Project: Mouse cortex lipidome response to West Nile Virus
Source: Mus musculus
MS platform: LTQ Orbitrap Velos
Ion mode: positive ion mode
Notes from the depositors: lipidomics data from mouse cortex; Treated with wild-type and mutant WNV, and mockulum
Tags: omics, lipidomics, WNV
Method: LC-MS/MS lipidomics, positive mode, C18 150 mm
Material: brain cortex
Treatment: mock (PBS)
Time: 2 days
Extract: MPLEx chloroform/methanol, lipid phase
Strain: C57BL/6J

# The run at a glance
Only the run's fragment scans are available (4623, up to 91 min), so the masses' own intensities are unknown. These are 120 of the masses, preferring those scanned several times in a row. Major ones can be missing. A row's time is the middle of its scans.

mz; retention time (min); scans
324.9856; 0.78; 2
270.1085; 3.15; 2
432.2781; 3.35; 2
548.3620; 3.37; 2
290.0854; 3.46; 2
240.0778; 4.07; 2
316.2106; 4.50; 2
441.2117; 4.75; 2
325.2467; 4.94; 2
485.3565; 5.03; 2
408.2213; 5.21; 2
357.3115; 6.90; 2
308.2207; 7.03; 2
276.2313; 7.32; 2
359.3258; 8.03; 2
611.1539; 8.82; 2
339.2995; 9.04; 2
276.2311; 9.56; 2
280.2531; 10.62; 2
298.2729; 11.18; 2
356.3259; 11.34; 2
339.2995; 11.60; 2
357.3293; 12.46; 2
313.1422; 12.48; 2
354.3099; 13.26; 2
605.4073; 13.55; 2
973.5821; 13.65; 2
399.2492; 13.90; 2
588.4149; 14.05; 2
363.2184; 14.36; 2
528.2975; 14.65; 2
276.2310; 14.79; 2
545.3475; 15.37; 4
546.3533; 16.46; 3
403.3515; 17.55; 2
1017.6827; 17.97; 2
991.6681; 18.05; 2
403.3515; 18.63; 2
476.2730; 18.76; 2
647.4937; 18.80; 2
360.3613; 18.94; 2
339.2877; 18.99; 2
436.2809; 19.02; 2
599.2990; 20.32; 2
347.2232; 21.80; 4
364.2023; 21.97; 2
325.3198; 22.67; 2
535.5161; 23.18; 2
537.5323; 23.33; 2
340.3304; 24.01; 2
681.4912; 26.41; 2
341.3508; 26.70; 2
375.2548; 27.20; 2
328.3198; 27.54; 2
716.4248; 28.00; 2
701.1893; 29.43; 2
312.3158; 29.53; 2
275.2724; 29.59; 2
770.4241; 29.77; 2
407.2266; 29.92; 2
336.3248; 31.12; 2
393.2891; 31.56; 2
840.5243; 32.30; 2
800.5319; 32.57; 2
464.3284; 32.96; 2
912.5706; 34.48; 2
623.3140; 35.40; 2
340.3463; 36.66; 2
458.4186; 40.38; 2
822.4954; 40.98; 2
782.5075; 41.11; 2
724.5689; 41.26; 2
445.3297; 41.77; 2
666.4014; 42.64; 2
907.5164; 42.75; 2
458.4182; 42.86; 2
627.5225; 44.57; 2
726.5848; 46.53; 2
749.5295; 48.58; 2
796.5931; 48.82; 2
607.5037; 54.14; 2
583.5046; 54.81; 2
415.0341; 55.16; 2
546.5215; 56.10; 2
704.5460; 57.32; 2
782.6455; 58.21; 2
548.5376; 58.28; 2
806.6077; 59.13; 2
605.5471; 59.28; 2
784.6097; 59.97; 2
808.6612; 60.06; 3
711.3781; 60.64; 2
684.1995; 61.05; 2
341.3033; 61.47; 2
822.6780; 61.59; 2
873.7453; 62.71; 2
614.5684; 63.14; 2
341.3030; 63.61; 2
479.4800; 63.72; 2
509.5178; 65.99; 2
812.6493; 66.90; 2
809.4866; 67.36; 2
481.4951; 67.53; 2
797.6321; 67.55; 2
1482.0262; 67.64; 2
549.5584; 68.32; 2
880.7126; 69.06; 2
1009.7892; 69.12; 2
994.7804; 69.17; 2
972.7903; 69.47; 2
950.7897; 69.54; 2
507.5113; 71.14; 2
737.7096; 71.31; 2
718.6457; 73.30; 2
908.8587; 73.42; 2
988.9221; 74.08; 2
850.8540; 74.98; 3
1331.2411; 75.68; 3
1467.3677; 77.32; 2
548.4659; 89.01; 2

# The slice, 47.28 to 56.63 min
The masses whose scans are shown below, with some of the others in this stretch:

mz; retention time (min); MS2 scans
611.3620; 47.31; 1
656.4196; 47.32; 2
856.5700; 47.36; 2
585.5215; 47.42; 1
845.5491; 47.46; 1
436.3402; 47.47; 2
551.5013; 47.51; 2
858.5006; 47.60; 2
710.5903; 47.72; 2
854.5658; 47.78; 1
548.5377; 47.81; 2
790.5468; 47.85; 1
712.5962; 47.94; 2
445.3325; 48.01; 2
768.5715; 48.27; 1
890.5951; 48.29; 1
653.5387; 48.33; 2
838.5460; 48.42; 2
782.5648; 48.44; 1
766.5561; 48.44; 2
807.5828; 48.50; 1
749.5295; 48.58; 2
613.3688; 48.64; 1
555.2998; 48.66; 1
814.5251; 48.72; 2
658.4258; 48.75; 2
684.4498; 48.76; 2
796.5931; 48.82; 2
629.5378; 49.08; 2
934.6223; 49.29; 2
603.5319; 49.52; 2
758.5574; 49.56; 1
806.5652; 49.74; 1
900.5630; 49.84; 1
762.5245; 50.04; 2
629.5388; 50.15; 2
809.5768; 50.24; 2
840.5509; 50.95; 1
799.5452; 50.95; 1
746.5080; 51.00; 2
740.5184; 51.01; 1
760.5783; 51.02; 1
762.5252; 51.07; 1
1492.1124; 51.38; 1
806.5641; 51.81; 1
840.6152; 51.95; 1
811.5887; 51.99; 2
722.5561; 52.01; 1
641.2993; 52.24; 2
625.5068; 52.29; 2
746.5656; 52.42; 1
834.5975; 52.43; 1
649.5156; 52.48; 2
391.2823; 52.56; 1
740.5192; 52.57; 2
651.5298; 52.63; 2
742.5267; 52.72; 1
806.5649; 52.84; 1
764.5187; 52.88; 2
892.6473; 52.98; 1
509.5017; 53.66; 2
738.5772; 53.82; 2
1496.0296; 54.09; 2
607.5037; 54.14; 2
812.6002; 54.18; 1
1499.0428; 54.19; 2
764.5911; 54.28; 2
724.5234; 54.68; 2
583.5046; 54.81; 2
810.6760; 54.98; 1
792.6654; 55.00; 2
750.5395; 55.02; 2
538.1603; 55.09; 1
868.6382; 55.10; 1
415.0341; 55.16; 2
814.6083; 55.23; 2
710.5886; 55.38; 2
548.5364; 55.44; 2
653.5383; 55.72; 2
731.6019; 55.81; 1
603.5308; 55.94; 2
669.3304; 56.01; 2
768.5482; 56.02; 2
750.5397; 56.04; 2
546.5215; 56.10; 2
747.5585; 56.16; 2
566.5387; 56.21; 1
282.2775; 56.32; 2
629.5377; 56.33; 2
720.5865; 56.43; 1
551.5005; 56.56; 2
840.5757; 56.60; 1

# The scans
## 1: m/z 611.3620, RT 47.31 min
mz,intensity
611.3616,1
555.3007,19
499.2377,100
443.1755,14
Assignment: Best ion formula, uncertain: C40H52O3P+. Estimated probability 0.66. Class: Benzene and substituted derivatives.
Candidates for C40H51O3P [M+H]+, with the chance of each: CC(C)(C)c1ccc(OP(Oc2ccc(-c3ccccc3)cc2)Oc2ccc(C(C)(C)C)cc2C(C)(C)C)c(C(C)(C)C)c1 (in silico): 10%; other: 90%

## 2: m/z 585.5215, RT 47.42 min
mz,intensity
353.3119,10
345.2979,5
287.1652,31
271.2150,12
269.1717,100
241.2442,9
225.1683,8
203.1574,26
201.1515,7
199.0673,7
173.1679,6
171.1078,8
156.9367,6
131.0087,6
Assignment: Best ion formula, uncertain: C39H69O3+. This scan alone may not settle the call. Much of the strong signal is not assigned to this ion.

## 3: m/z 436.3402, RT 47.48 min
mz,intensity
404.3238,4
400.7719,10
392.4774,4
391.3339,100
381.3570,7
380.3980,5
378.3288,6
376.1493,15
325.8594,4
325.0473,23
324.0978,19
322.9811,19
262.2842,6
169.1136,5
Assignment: Best ion formula, uncertain: C26H46NO4+. This scan alone may not settle the call. Much of the strong signal is not assigned to this ion.

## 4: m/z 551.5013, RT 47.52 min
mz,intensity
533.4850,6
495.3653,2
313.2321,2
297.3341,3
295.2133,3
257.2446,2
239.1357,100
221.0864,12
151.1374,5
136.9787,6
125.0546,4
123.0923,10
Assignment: Composition C35H67O4+; not identified further. This scan alone may not settle the call.

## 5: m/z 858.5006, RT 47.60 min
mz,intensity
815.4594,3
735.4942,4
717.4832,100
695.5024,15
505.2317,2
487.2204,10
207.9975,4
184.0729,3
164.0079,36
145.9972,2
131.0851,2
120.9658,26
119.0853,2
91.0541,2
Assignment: Likely the lipid PE 44:12 (C49H74NO8P, [M+Na]+). Estimated probability 0.76.

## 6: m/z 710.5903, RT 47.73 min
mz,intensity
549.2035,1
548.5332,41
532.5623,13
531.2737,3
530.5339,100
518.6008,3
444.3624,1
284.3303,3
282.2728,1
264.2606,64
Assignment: Best ion formula, uncertain: C42H80NO7+. This scan alone may not settle the call.

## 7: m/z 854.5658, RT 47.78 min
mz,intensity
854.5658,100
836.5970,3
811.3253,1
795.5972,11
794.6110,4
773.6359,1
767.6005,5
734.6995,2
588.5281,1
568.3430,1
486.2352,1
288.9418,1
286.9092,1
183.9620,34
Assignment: Best ion formula, uncertain: C50H81NO8P+. This scan alone may not settle the call.

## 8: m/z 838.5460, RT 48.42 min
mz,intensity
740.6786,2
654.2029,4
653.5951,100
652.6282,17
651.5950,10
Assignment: Best ion formula, uncertain: C46H79NO10P+. What was isolated is the M+2 isotope of that ion.

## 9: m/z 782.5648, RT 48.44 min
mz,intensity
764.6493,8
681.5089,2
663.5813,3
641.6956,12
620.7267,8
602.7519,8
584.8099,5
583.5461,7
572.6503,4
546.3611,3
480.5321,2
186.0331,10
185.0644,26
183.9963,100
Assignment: Best ion formula, uncertain: C44H81NO8P+.

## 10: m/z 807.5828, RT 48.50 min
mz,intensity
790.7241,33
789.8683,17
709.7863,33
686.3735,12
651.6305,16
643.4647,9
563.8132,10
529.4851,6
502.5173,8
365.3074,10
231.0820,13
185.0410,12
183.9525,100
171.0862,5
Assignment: Best ion formula, uncertain: C42H84N2O10P+. This scan alone may not settle the call.

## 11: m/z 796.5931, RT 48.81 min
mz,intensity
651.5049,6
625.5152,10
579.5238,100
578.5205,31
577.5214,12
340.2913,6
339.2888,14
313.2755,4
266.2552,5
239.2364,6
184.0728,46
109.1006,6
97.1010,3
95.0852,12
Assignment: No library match. No confident formula. Fragments with one fitting formula: 109.1006 C8H13+, 95.0852 C7H11+.

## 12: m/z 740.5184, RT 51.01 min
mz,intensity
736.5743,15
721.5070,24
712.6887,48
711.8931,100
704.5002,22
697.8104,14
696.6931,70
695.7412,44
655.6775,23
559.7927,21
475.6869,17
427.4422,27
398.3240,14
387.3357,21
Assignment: Best ion formula, uncertain: C41H75NO8P+.

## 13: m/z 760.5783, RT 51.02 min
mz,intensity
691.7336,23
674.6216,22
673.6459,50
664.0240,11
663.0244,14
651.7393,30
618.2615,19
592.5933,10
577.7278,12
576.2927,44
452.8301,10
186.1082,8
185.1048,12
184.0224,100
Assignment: Best ion formula, uncertain: C42H83NO8P+. This scan alone may not settle the call.

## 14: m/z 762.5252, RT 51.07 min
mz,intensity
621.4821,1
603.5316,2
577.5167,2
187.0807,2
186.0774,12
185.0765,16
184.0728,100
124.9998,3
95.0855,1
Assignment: C40H77NO10P+; most likely C40H76NO10P as [M+H]+. No structure assigned. Estimated probability 0.97. Class: Glycerophospholipids.

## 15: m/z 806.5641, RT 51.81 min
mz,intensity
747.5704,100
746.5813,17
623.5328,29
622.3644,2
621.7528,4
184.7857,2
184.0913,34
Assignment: Best ion formula, uncertain: C46H81NO8P+. Estimated probability 0.55.

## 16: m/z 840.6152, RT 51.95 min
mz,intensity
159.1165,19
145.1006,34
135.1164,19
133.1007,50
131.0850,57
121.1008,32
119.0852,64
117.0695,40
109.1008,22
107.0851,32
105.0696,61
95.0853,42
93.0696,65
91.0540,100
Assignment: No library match. No confident formula. Fragments with one fitting formula: 131.0850 C10H11+, 119.0852 C9H11+, 105.0696 C8H9+, 93.0696 C7H9+, 91.0540 C7H7+. Possible markers: 91.0540 (benzyl or tropylium).

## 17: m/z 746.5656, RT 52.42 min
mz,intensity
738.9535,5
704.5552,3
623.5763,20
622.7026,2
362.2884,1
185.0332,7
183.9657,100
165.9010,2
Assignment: Best ion formula, uncertain: C41H81NO8P+. This scan alone may not settle the call.

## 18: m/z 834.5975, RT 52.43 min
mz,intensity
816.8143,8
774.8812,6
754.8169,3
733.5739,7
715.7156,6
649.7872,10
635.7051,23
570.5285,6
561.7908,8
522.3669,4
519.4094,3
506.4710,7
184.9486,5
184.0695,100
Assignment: Composition C48H85NO8P+; not identified further.

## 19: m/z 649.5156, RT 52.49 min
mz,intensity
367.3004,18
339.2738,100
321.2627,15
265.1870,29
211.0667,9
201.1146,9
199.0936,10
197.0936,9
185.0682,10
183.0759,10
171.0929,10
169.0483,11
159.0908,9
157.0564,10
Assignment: Best ion formula, uncertain: C43H69O4+. This scan alone may not settle the call. Much of the strong signal is not assigned to this ion.

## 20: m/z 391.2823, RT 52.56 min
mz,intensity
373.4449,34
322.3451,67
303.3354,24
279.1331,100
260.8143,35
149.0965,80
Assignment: Best ion formula, uncertain: C24H39O4+.

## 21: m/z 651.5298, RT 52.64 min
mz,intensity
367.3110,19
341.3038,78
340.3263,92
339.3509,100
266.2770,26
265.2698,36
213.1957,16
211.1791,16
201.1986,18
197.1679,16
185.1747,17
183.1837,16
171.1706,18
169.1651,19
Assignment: Composition C43H71O4+; not identified further. This scan alone may not settle the call. Much of the strong signal is not assigned to this ion.

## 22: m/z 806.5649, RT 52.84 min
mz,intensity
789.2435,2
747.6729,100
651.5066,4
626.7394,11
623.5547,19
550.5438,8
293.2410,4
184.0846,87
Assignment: Best ion formula, uncertain: C46H81NO8P+.

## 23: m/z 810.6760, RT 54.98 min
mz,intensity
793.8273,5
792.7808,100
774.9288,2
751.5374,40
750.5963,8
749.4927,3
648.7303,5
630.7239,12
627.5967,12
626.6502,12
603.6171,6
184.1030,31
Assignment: Best ion formula, uncertain: C48H92NO8+. This scan alone may not settle the call. Much of the strong signal is not assigned to this ion.

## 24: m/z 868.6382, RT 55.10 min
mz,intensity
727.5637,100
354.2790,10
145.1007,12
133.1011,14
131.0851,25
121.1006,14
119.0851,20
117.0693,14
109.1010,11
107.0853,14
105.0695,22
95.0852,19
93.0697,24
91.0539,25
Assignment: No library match. No confident formula. Fragments with one fitting formula: 131.0851 C10H11+, 119.0851 C9H11+, 105.0695 C8H9+, 93.0697 C7H9+, 91.0539 C7H7+. Possible markers: 91.0539 (benzyl or tropylium).

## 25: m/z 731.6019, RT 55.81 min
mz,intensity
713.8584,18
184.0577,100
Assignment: Best ion formula, uncertain: C41H84N2O6P+. This scan alone may not settle the call. Much of the strong signal is not assigned to this ion.

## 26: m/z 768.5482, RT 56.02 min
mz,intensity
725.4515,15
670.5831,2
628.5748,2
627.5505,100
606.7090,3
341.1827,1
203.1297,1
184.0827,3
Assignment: Best ion formula, uncertain: C43H79NO8P+.

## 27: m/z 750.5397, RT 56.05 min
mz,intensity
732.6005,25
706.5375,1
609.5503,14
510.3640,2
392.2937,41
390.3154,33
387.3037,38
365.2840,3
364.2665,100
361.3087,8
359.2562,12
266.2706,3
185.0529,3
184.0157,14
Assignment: Best ion formula, uncertain: C43H77NO7P+. Estimated probability 0.76. Class: Glycerophospholipids.

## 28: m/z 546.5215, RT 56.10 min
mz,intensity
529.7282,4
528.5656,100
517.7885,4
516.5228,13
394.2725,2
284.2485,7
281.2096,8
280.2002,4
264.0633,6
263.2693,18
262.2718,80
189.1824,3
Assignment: Composition C36H68NO2+; not identified further. This scan alone may not settle the call. Much of the strong signal is not assigned to this ion.

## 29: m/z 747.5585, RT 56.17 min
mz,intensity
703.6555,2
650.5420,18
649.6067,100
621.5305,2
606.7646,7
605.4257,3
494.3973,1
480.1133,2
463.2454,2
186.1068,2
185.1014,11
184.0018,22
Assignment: Best ion formula, uncertain: C40H80N2O8P+. This scan alone may not settle the call. Much of the strong signal is not assigned to this ion.

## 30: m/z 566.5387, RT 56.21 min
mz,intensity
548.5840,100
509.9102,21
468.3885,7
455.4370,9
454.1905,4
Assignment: Reads as inorganic or metal-containing ion. Estimated probability 0.65.

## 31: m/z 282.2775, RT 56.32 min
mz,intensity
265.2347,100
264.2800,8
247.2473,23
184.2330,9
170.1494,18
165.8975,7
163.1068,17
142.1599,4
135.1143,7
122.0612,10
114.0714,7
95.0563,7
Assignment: Best ion formula, uncertain: C18H36NO+. This scan alone may not settle the call. Much of the strong signal is not assigned to this ion.

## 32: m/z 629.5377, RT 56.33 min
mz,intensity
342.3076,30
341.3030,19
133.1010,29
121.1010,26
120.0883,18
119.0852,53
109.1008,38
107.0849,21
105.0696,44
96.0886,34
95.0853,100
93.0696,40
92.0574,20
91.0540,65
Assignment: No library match. No confident formula. Fragments with one fitting formula: 119.0852 C9H11+, 105.0696 C8H9+, 95.0853 C7H11+, 93.0696 C7H9+, 91.0540 C7H7+. Possible markers: 91.0540 (benzyl or tropylium).

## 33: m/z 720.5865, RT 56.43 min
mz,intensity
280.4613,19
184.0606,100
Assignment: Best ion formula, uncertain: C40H83NO7P+. This scan alone may not settle the call. Estimated probability 0.89.

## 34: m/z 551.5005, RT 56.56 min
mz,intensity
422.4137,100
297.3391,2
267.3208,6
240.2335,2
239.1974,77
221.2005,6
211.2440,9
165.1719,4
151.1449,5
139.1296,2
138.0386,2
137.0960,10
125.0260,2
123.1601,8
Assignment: Best ion formula, uncertain: C35H67O4+. This scan alone may not settle the call.

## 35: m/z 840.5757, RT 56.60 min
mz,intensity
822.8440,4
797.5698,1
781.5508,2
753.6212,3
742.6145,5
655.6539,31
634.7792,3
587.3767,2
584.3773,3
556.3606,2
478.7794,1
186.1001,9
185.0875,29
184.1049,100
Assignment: Best ion formula, uncertain: C46H83NO10P+. This scan alone may not settle the call. Much of the strong signal is not assigned to this ion.

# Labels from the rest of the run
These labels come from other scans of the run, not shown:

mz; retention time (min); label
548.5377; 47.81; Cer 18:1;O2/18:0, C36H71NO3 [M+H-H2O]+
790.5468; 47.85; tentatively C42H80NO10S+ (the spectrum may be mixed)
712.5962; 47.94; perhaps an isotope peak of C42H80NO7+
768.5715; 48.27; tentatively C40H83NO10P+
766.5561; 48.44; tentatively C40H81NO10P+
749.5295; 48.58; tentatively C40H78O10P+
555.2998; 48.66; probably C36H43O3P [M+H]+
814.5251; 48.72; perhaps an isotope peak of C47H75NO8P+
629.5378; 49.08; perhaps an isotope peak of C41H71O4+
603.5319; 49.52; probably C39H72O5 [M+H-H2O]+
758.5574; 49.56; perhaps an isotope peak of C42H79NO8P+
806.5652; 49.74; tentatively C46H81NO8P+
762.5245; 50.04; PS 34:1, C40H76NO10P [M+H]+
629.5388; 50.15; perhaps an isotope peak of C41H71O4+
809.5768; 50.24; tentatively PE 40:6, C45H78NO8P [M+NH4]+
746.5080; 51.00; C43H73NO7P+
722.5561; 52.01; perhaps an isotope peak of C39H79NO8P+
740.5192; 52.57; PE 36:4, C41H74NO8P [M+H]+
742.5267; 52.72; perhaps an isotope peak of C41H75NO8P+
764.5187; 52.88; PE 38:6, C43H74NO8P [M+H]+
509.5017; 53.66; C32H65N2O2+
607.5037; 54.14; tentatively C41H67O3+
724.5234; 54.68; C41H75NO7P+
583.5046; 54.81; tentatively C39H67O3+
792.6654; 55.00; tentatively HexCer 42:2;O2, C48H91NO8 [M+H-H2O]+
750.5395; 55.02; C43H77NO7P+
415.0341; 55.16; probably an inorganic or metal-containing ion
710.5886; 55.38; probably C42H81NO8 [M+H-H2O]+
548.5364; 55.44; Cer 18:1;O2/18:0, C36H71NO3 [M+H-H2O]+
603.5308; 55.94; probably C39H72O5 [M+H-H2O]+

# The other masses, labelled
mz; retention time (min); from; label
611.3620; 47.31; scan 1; tentatively C40H52O3P+
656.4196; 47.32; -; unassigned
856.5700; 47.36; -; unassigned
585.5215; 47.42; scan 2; tentatively C39H69O3+ (the spectrum may be mixed)
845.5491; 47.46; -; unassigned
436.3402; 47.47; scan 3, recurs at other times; tentatively C26H46NO4+ (the spectrum may be mixed) (perhaps background, or a peak's tail)
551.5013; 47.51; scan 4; probably C35H67O4+
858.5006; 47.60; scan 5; likely PE 44:12, C49H74NO8P [M+Na]+
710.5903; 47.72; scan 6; tentatively C42H80NO7+
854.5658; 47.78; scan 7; tentatively C50H81NO8P+
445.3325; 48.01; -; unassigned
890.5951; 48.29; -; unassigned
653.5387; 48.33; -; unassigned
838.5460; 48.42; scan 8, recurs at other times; perhaps an isotope peak of C46H79NO10P+ (perhaps background, or a peak's tail)
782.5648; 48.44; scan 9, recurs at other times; tentatively C44H81NO8P+ (perhaps background, or a peak's tail)
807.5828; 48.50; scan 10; tentatively C42H84N2O10P+
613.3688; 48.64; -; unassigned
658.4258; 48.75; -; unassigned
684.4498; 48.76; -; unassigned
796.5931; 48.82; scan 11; unassigned
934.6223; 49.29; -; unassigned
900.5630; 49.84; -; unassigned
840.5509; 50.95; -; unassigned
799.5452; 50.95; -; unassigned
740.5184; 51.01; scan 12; tentatively C41H75NO8P+
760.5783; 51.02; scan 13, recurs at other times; tentatively C42H83NO8P+ (perhaps background, or a peak's tail)
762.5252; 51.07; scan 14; probably C40H76NO10P [M+H]+
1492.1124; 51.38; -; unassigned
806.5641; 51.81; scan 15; tentatively C46H81NO8P+
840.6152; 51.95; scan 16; unassigned
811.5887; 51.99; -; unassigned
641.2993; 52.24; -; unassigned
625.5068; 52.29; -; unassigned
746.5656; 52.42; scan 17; tentatively C41H81NO8P+
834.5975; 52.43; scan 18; probably C48H85NO8P+
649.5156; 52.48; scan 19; tentatively C43H69O4+ (the spectrum may be mixed)
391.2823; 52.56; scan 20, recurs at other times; tentatively C24H39O4+ (perhaps background, or a peak's tail)
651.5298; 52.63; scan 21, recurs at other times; probably C43H71O4+ (the spectrum may be mixed) (perhaps background, or a peak's tail)
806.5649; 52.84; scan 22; tentatively C46H81NO8P+
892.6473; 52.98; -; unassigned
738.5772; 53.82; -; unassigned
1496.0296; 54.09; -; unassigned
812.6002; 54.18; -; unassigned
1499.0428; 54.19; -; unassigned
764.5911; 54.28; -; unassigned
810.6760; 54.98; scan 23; tentatively C48H92NO8+ (the spectrum may be mixed)
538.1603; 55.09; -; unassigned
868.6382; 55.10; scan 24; unassigned
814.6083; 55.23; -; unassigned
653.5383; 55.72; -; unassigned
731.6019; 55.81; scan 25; tentatively C41H84N2O6P+ (the spectrum may be mixed)
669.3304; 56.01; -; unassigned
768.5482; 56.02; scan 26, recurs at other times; tentatively C43H79NO8P+ (perhaps background, or a peak's tail)
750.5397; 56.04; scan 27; tentatively C43H77NO7P+
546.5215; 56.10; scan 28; probably C36H68NO2+ (the spectrum may be mixed)
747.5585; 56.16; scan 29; tentatively C40H80N2O8P+ (the spectrum may be mixed)
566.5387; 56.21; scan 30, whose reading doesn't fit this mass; unassigned
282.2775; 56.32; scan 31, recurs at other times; tentatively C18H36NO+ (the spectrum may be mixed) (perhaps background, or a peak's tail)
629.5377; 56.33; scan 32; unassigned
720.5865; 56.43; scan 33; tentatively C40H83NO7P+
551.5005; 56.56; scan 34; tentatively C35H67O4+
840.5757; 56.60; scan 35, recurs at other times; tentatively C46H83NO10P+ (the spectrum may be mixed) (perhaps background, or a peak's tail)